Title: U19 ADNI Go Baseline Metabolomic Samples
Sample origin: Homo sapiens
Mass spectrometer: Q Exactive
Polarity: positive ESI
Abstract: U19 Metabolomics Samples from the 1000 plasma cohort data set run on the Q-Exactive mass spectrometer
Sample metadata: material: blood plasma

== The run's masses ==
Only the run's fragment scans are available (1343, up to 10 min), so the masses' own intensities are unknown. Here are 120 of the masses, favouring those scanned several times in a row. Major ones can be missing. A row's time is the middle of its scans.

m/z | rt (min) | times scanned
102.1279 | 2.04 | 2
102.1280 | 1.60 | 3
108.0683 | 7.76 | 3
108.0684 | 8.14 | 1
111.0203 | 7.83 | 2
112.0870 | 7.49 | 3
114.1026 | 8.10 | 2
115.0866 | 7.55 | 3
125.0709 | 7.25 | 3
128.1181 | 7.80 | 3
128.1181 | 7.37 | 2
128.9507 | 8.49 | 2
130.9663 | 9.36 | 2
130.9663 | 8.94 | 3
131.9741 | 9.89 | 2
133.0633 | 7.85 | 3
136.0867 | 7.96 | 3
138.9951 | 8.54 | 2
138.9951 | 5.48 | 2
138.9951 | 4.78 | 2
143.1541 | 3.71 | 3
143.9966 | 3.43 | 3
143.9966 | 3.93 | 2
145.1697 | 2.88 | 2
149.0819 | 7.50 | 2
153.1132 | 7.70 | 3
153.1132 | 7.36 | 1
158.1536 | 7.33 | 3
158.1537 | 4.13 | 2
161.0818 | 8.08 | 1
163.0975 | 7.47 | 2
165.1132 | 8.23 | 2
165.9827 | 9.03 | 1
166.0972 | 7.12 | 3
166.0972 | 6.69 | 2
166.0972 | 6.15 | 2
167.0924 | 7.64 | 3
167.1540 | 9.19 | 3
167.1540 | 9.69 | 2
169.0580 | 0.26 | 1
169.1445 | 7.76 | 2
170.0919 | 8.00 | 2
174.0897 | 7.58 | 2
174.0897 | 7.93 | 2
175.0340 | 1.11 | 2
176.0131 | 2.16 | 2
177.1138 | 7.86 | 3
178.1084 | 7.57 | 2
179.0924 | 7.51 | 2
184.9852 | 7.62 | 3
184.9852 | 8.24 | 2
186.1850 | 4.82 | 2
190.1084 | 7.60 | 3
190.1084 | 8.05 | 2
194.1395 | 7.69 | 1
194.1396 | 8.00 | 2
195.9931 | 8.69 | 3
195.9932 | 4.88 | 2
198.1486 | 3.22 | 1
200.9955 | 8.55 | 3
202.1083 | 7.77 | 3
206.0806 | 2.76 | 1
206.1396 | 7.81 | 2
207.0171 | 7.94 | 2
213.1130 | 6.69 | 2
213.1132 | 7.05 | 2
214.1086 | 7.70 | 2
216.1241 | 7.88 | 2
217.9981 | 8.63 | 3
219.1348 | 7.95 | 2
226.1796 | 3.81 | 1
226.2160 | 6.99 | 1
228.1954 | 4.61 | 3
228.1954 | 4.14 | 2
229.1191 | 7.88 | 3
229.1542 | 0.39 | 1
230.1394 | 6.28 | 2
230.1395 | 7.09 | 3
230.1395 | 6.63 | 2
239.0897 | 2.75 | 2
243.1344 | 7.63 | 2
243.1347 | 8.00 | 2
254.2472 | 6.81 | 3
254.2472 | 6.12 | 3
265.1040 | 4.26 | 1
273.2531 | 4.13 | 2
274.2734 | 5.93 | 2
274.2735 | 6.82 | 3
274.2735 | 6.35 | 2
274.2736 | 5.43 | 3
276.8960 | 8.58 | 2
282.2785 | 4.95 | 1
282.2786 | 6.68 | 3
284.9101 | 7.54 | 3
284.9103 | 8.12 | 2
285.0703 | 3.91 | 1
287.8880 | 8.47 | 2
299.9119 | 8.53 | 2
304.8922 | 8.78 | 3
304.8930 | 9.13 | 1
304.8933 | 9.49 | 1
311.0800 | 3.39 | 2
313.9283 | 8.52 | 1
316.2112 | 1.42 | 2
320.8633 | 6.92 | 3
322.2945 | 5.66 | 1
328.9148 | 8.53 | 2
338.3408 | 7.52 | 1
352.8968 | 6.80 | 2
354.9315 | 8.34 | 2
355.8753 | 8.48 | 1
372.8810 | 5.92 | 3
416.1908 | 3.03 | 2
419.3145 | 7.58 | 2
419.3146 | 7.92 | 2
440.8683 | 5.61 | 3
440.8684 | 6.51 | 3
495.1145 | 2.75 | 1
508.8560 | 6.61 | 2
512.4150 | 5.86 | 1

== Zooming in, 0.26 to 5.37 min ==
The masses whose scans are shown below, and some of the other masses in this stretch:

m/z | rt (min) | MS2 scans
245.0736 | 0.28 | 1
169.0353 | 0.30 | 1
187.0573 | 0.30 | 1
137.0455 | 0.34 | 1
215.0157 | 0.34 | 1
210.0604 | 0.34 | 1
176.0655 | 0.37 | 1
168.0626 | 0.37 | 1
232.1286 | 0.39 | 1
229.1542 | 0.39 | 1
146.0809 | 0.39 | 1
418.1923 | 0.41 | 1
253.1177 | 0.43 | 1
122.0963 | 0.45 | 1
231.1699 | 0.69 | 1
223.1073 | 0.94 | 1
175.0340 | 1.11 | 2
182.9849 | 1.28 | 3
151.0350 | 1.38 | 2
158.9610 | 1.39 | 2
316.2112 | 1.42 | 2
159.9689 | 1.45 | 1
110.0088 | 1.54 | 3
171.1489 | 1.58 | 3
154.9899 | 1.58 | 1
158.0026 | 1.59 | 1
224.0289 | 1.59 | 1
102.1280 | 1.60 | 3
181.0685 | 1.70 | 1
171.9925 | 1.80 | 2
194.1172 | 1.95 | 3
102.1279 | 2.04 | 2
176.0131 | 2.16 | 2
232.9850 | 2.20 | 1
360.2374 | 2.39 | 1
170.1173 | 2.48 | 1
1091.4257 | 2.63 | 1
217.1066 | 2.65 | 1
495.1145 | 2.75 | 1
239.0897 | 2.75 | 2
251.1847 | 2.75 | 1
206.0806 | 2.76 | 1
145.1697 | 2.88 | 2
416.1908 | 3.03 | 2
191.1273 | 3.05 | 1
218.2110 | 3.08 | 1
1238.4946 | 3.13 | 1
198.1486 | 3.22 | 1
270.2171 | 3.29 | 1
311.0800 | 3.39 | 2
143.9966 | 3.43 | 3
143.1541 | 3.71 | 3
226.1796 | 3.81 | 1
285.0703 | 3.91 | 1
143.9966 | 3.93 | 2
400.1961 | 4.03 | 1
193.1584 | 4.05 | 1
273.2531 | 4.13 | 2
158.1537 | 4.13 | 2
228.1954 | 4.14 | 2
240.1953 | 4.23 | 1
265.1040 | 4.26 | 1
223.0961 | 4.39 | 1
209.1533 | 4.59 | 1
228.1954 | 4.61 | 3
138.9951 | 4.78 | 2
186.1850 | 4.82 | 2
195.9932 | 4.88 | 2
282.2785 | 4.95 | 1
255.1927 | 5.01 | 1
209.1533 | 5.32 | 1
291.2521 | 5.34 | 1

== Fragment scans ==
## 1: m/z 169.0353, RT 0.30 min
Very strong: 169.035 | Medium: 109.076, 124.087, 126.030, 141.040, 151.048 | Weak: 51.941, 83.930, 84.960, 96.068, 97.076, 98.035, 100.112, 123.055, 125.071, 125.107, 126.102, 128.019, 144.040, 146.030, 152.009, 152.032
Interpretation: Likely Uric acid, O=c1[nH]c(=O)c2[nH]c(O)nc2[nH]1 (C5H4N4O3, [M+H]+).

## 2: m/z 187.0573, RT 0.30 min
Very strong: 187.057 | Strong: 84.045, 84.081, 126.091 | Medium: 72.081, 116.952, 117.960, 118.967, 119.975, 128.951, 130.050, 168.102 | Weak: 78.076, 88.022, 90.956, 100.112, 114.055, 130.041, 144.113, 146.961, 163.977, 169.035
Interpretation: Small ions: 130.050 C5H8NO3+, 114.055 C5H8NO2+. No confident formula. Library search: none.

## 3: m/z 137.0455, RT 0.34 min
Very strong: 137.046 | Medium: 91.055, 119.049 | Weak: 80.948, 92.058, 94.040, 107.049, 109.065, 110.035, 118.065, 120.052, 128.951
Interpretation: Ion formula C5H5N4O+; adduct and structure open.

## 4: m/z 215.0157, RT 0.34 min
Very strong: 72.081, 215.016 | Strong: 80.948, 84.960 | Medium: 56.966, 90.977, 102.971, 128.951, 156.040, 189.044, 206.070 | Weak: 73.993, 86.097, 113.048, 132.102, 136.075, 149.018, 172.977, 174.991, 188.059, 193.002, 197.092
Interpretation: No confident formula. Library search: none.

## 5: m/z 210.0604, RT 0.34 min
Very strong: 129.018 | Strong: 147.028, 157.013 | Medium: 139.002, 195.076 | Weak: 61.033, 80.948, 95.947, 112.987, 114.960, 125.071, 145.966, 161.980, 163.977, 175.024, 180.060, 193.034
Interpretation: Citric acid, O=C(O)CC(O)(CC(=O)O)C(=O)O; C6H8O7, [M+NH4]+. No standard was run. (p = 0.90). Class: Carboxylic acids and derivatives.
Chance of each structure for C6H8O7 [M+NH4]+:
- Citric acid, O=C(O)CC(O)(CC(=O)O)C(=O)O, p=0.90
- other, p=0.10
Peaks:
- 193.034 C6H9O7+ (NH3 lost)
- 175.024 C6H7O6+ (H2O + NH3 lost)
- 157.013 C6H5O5+ (2 H2O + NH3 lost)
- 147.028 C5H7O5+ (CH5NO2 lost)
- 129.018 C5H5O4+

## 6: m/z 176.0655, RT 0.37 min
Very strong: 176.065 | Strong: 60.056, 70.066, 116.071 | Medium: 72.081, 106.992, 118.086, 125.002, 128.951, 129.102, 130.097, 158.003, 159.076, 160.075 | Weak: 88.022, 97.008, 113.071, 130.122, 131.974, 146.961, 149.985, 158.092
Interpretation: Small ions: 113.071 C5H9N2O+. No confident formula. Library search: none.

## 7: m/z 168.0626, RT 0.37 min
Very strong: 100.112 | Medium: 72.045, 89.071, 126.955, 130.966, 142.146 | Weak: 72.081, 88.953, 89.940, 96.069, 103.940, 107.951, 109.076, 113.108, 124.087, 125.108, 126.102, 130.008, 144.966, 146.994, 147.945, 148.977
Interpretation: Ion formula C6H11NNaO3+; adduct and structure open. Another ion of the same compound would help confirm this. Some main peaks are unassigned, so the spectrum may be mixed.

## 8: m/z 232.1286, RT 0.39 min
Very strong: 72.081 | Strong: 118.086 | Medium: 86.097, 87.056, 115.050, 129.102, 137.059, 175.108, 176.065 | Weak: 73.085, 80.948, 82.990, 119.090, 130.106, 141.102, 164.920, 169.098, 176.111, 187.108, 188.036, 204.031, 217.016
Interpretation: Tentatively Gly-Gly-Val, CC(C)C(NC(=O)CNC(=O)CN)C(=O)O or a related isomer (C9H17N3O4, [M+H]+). (p = 0.65).
Peaks:
- 187.108 C8H15N2O3+ (CH3NO lost)
- 175.108 C7H15N2O3+ (C2H3NO lost)
- 137.059 C8H9O2+
- 129.102 C6H13N2O+
- 118.086 C5H12NO2+
- 115.050 C4H7N2O2+
- 87.056 C3H7N2O+
- 86.097 C5H12N+
- 72.081 C4H10N+

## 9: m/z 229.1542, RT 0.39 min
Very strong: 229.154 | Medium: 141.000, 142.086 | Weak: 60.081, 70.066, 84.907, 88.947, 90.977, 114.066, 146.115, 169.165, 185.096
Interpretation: Tentative composition C11H21N2O3+.

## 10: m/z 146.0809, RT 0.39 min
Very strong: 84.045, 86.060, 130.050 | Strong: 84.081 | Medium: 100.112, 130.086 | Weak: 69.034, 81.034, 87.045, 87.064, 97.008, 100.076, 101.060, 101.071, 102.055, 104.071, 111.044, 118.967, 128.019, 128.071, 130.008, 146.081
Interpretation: Likely 4-acetamidobutanoate, CC(=O)NCCCC(=O)O (C6H11NO3, [M+H]+). (p = 0.83). Class: Carboxylic acids and derivatives.
Chance of each structure for C6H11NO3 [M+H]+:
- 4-acetamidobutanoate, CC(=O)NCCCC(=O)O, p=0.83
- other, p=0.17
Peaks:
- 146.081 C6H12NO3+ precursor
- 130.050 C5H8NO3+ (CH4 lost)
- 102.055 C4H8NO2+ (C2H4O lost)
- 87.045 C4H7O2+ (*CCCC(=O)O)
- 86.060 C4H8NO+ (*CCNC(C)=O)
- 84.081 C5H10N+ (CH2O3 lost)
- 84.045 C4H6NO+ (C2H6O2 lost)

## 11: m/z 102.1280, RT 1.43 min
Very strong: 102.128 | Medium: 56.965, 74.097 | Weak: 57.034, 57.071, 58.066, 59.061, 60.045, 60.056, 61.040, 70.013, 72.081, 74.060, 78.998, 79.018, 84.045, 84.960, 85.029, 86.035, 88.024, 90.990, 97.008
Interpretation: Neutral losses: C2H4 to 74.097, C2H7N to 57.071. No confident formula. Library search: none.

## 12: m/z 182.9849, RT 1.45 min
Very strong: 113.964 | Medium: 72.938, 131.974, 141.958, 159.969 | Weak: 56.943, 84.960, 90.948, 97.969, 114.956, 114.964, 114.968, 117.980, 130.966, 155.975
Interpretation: Likely inorganic or metal-containing ion. (p = 0.80)

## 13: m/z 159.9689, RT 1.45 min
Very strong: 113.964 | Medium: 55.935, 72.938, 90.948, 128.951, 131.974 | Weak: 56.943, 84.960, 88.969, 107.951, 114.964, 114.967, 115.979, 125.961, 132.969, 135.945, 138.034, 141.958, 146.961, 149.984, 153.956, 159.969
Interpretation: Likely inorganic or metal-containing ion. (p = 0.80)

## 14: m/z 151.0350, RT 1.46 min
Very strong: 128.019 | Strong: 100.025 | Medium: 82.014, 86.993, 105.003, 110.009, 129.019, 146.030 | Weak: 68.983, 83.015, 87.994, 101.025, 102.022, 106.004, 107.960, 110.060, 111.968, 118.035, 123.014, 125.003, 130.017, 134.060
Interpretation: Probably not a sample metabolite as such: magnesium adduct ion, MgC5H7N2O2+. (p = 0.79)

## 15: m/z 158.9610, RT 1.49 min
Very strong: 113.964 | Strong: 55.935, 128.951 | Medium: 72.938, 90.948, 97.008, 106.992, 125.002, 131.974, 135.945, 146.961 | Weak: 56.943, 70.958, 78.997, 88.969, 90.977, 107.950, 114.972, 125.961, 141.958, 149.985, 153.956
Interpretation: Likely inorganic or metal-containing ion. (p = 0.80)

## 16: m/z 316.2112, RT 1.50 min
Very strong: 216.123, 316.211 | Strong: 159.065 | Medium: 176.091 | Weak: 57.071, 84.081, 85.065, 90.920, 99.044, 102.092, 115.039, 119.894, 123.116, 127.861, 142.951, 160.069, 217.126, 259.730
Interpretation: Tentatively COC(=O)CCC(=O)OCCN1C(C)(C)CC(O)CC1(C)C (C16H29NO5, [M+H]+). (p = 0.64).
Chance of each structure for C16H29NO5 [M+H]+:
- COC(=O)CCC(=O)OCCN1C(C)(C)CC(O)CC1(C)C, p=0.64
- C=C(CC(=O)OC)OOCCN1C(C)(C)CC(O)CC1(C)C, p=0.06
- COC(=O)CCC(=O)OCCN1C(C)(C)CCC(O)C1(C)C, p=0.03
- other, p=0.27
Peaks:
- 316.211 C16H30NO5+ precursor
- 216.123 C10H18NO4+
- 176.091 C7H14NO4+
- 159.065 C7H11O4+
- 115.039 C5H7O3+
- 102.092 C5H12NO+
- 99.044 C5H7O2+
- 85.065 C5H9O+
- 84.081 C5H10N+

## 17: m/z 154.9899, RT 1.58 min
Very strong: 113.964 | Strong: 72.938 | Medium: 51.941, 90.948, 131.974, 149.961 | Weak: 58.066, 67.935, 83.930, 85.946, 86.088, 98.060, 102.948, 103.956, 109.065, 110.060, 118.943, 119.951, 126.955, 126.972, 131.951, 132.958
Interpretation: Likely inorganic or metal-containing ion. (p = 0.80)

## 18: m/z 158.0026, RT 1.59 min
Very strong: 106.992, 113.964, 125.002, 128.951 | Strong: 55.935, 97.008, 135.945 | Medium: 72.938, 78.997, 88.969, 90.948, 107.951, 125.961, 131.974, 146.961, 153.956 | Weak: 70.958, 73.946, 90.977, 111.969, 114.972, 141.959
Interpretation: Probably not a sample metabolite as such: iron adduct ion, FeC5H10O2+. A better scan would help confirm this. (p = 0.95)

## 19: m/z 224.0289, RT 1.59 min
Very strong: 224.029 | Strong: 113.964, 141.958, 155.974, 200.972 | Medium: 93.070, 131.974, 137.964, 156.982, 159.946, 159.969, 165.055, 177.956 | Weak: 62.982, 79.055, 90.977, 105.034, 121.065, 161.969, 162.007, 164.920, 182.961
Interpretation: Likely inorganic or metal-containing ion. (p = 0.80)

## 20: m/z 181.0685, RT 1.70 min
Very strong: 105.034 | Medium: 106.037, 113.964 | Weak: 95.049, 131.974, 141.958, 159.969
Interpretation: Ion formula C9H10NO3+; adduct and structure open. What was isolated is the M+1 isotope of that ion. (p = 0.98)

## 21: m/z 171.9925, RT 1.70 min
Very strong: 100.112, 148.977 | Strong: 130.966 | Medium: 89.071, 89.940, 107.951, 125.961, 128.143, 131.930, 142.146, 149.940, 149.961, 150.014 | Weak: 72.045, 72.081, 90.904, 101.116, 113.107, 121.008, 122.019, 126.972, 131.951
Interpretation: Likely inorganic or metal-containing ion. (p = 0.80)

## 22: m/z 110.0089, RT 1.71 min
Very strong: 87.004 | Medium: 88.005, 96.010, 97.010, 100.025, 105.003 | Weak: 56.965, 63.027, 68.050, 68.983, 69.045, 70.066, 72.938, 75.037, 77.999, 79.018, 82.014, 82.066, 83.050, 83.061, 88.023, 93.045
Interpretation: Probably not a sample metabolite as such: magnesium adduct ion, MgC3H4NO2+. (p = 0.94)

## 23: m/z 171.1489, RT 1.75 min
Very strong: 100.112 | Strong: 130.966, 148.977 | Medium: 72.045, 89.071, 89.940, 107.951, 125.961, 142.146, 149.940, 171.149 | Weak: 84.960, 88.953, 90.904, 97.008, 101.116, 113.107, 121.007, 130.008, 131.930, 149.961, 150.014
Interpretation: Likely formula C9H18N2O ([M+H]+, ion C9H19N2O+).

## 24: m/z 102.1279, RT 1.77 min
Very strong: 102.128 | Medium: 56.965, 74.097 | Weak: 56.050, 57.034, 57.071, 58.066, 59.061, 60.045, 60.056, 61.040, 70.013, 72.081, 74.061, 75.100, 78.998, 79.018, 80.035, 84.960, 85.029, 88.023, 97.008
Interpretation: Tentatively Triethylamine, CCN(CC)CC (C6H15N, [M+H]+).

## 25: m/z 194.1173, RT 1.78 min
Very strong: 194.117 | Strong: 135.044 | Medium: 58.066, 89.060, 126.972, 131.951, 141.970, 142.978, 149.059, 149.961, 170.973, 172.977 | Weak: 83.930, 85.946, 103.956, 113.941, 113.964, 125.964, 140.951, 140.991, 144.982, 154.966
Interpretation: Ion formula C11H16NO2+; adduct and structure open. A better scan would help confirm this.

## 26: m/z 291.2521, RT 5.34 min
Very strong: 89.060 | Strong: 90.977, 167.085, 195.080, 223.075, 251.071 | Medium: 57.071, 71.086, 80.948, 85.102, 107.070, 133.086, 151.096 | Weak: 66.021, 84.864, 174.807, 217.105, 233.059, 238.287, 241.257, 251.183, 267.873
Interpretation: [M+H]+ of C16H34O4; probably 2-[2-(2-decoxyethoxy)ethoxy]ethanol, CCCCCCCCCCOCCOCCOCCO or a near isomer. Some main peaks are unassigned, so the spectrum may be mixed.

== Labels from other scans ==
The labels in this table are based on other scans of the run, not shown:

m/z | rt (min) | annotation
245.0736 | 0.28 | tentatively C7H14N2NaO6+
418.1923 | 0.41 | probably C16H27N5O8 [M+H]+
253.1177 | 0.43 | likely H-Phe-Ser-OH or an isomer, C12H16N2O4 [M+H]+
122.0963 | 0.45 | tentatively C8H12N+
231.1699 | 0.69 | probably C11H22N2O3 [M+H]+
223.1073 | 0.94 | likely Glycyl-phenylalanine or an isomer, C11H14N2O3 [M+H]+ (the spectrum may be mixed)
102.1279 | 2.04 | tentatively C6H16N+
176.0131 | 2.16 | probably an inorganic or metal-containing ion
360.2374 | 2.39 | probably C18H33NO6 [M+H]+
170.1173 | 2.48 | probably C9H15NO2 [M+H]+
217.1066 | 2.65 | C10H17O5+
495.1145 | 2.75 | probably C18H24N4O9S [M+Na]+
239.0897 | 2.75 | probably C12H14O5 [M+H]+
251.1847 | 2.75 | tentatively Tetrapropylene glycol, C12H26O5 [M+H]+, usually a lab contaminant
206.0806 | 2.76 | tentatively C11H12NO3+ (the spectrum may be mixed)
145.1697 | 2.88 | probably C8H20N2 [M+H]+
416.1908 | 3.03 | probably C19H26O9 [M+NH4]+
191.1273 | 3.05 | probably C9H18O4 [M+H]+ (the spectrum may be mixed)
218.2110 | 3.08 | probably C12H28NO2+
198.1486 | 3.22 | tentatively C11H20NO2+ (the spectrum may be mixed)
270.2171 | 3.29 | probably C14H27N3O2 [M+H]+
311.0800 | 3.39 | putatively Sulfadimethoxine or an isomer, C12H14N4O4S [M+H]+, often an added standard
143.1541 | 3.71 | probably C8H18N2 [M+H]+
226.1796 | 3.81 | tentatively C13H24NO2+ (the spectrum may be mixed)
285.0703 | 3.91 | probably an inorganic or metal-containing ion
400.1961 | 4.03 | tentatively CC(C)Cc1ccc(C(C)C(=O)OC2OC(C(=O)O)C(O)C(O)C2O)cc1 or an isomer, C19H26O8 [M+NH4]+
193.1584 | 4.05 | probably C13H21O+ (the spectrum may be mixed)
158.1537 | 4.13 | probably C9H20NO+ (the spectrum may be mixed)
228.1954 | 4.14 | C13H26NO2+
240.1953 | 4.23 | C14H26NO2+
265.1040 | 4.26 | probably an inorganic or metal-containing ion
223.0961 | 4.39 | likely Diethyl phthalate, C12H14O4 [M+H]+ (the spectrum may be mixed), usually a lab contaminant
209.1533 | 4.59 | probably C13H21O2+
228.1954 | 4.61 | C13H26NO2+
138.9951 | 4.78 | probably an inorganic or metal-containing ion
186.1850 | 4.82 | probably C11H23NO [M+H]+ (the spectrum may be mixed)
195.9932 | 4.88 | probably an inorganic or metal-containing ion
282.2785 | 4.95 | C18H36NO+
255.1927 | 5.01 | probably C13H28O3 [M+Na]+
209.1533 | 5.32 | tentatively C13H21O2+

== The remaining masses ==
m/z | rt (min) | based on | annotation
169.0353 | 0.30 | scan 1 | likely Uric acid, C5H4N4O3 [M+H]+
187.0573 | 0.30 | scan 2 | unassigned
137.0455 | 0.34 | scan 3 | probably C5H5N4O+
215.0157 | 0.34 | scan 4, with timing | probably [M+Na]+ of the molecule that gives 210.0604 (Citric acid)
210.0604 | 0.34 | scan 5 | Citric acid, C6H8O7 [M+NH4]+
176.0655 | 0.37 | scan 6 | unassigned
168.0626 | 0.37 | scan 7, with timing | probably [M+Na]+ of the molecule that gives 146.0809 (likely 4-acetamidobutanoate)
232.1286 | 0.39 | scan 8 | tentatively Gly-Gly-Val or an isomer, C9H17N3O4 [M+H]+
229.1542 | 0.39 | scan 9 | tentatively C11H21N2O3+
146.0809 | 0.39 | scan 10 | likely 4-acetamidobutanoate, C6H11NO3 [M+H]+
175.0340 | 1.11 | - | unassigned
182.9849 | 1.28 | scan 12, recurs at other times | probably an inorganic or metal-containing ion (perhaps background, or a peak's tail)
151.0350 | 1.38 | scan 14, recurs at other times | probably a magnesium adduct ion (perhaps background, or a peak's tail)
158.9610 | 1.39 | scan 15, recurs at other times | probably an inorganic or metal-containing ion (perhaps background, or a peak's tail)
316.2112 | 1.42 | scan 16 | tentatively COC(=O)CCC(=O)OCCN1C(C)(C)CC(O)CC1(C)C, C16H29NO5 [M+H]+, usually a lab contaminant
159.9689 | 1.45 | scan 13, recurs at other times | probably an inorganic or metal-containing ion (perhaps background, or a peak's tail)
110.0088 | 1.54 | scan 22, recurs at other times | probably a magnesium adduct ion (perhaps background, or a peak's tail)
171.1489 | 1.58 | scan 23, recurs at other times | probably C9H18N2O [M+H]+ (perhaps background, or a peak's tail)
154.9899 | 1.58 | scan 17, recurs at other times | probably an inorganic or metal-containing ion (perhaps background, or a peak's tail)
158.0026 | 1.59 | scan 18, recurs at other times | probably an iron adduct ion (perhaps background, or a peak's tail)
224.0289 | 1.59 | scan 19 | probably an inorganic or metal-containing ion
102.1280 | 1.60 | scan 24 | tentatively Triethylamine, C6H15N [M+H]+, usually a lab contaminant
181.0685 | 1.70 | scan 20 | perhaps an isotope peak of C9H10NO3+
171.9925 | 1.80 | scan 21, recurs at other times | probably an inorganic or metal-containing ion (perhaps background, or a peak's tail)
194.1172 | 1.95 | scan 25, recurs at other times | probably C11H16NO2+ (perhaps background, or a peak's tail)
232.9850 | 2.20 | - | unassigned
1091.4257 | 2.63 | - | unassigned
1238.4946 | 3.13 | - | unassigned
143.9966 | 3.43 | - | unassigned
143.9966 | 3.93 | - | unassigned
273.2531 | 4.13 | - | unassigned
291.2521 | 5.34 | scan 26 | likely 2-[2-(2-decoxyethoxy)ethoxy]ethanol or an isomer, C16H34O4 [M+H]+ (the spectrum may be mixed), usually a lab contaminant

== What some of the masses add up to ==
- At 0.34 min, 2 masses probably come from one molecule, Citric acid (C6H8O7): 210.0604 [M+NH4]+ and 215.0157 [M+Na]+.
- At 0.39 min, 2 masses probably come from one molecule, likely 4-acetamidobutanoate (C6H11NO3): 146.0809 [M+H]+ and 168.0626 [M+Na]+.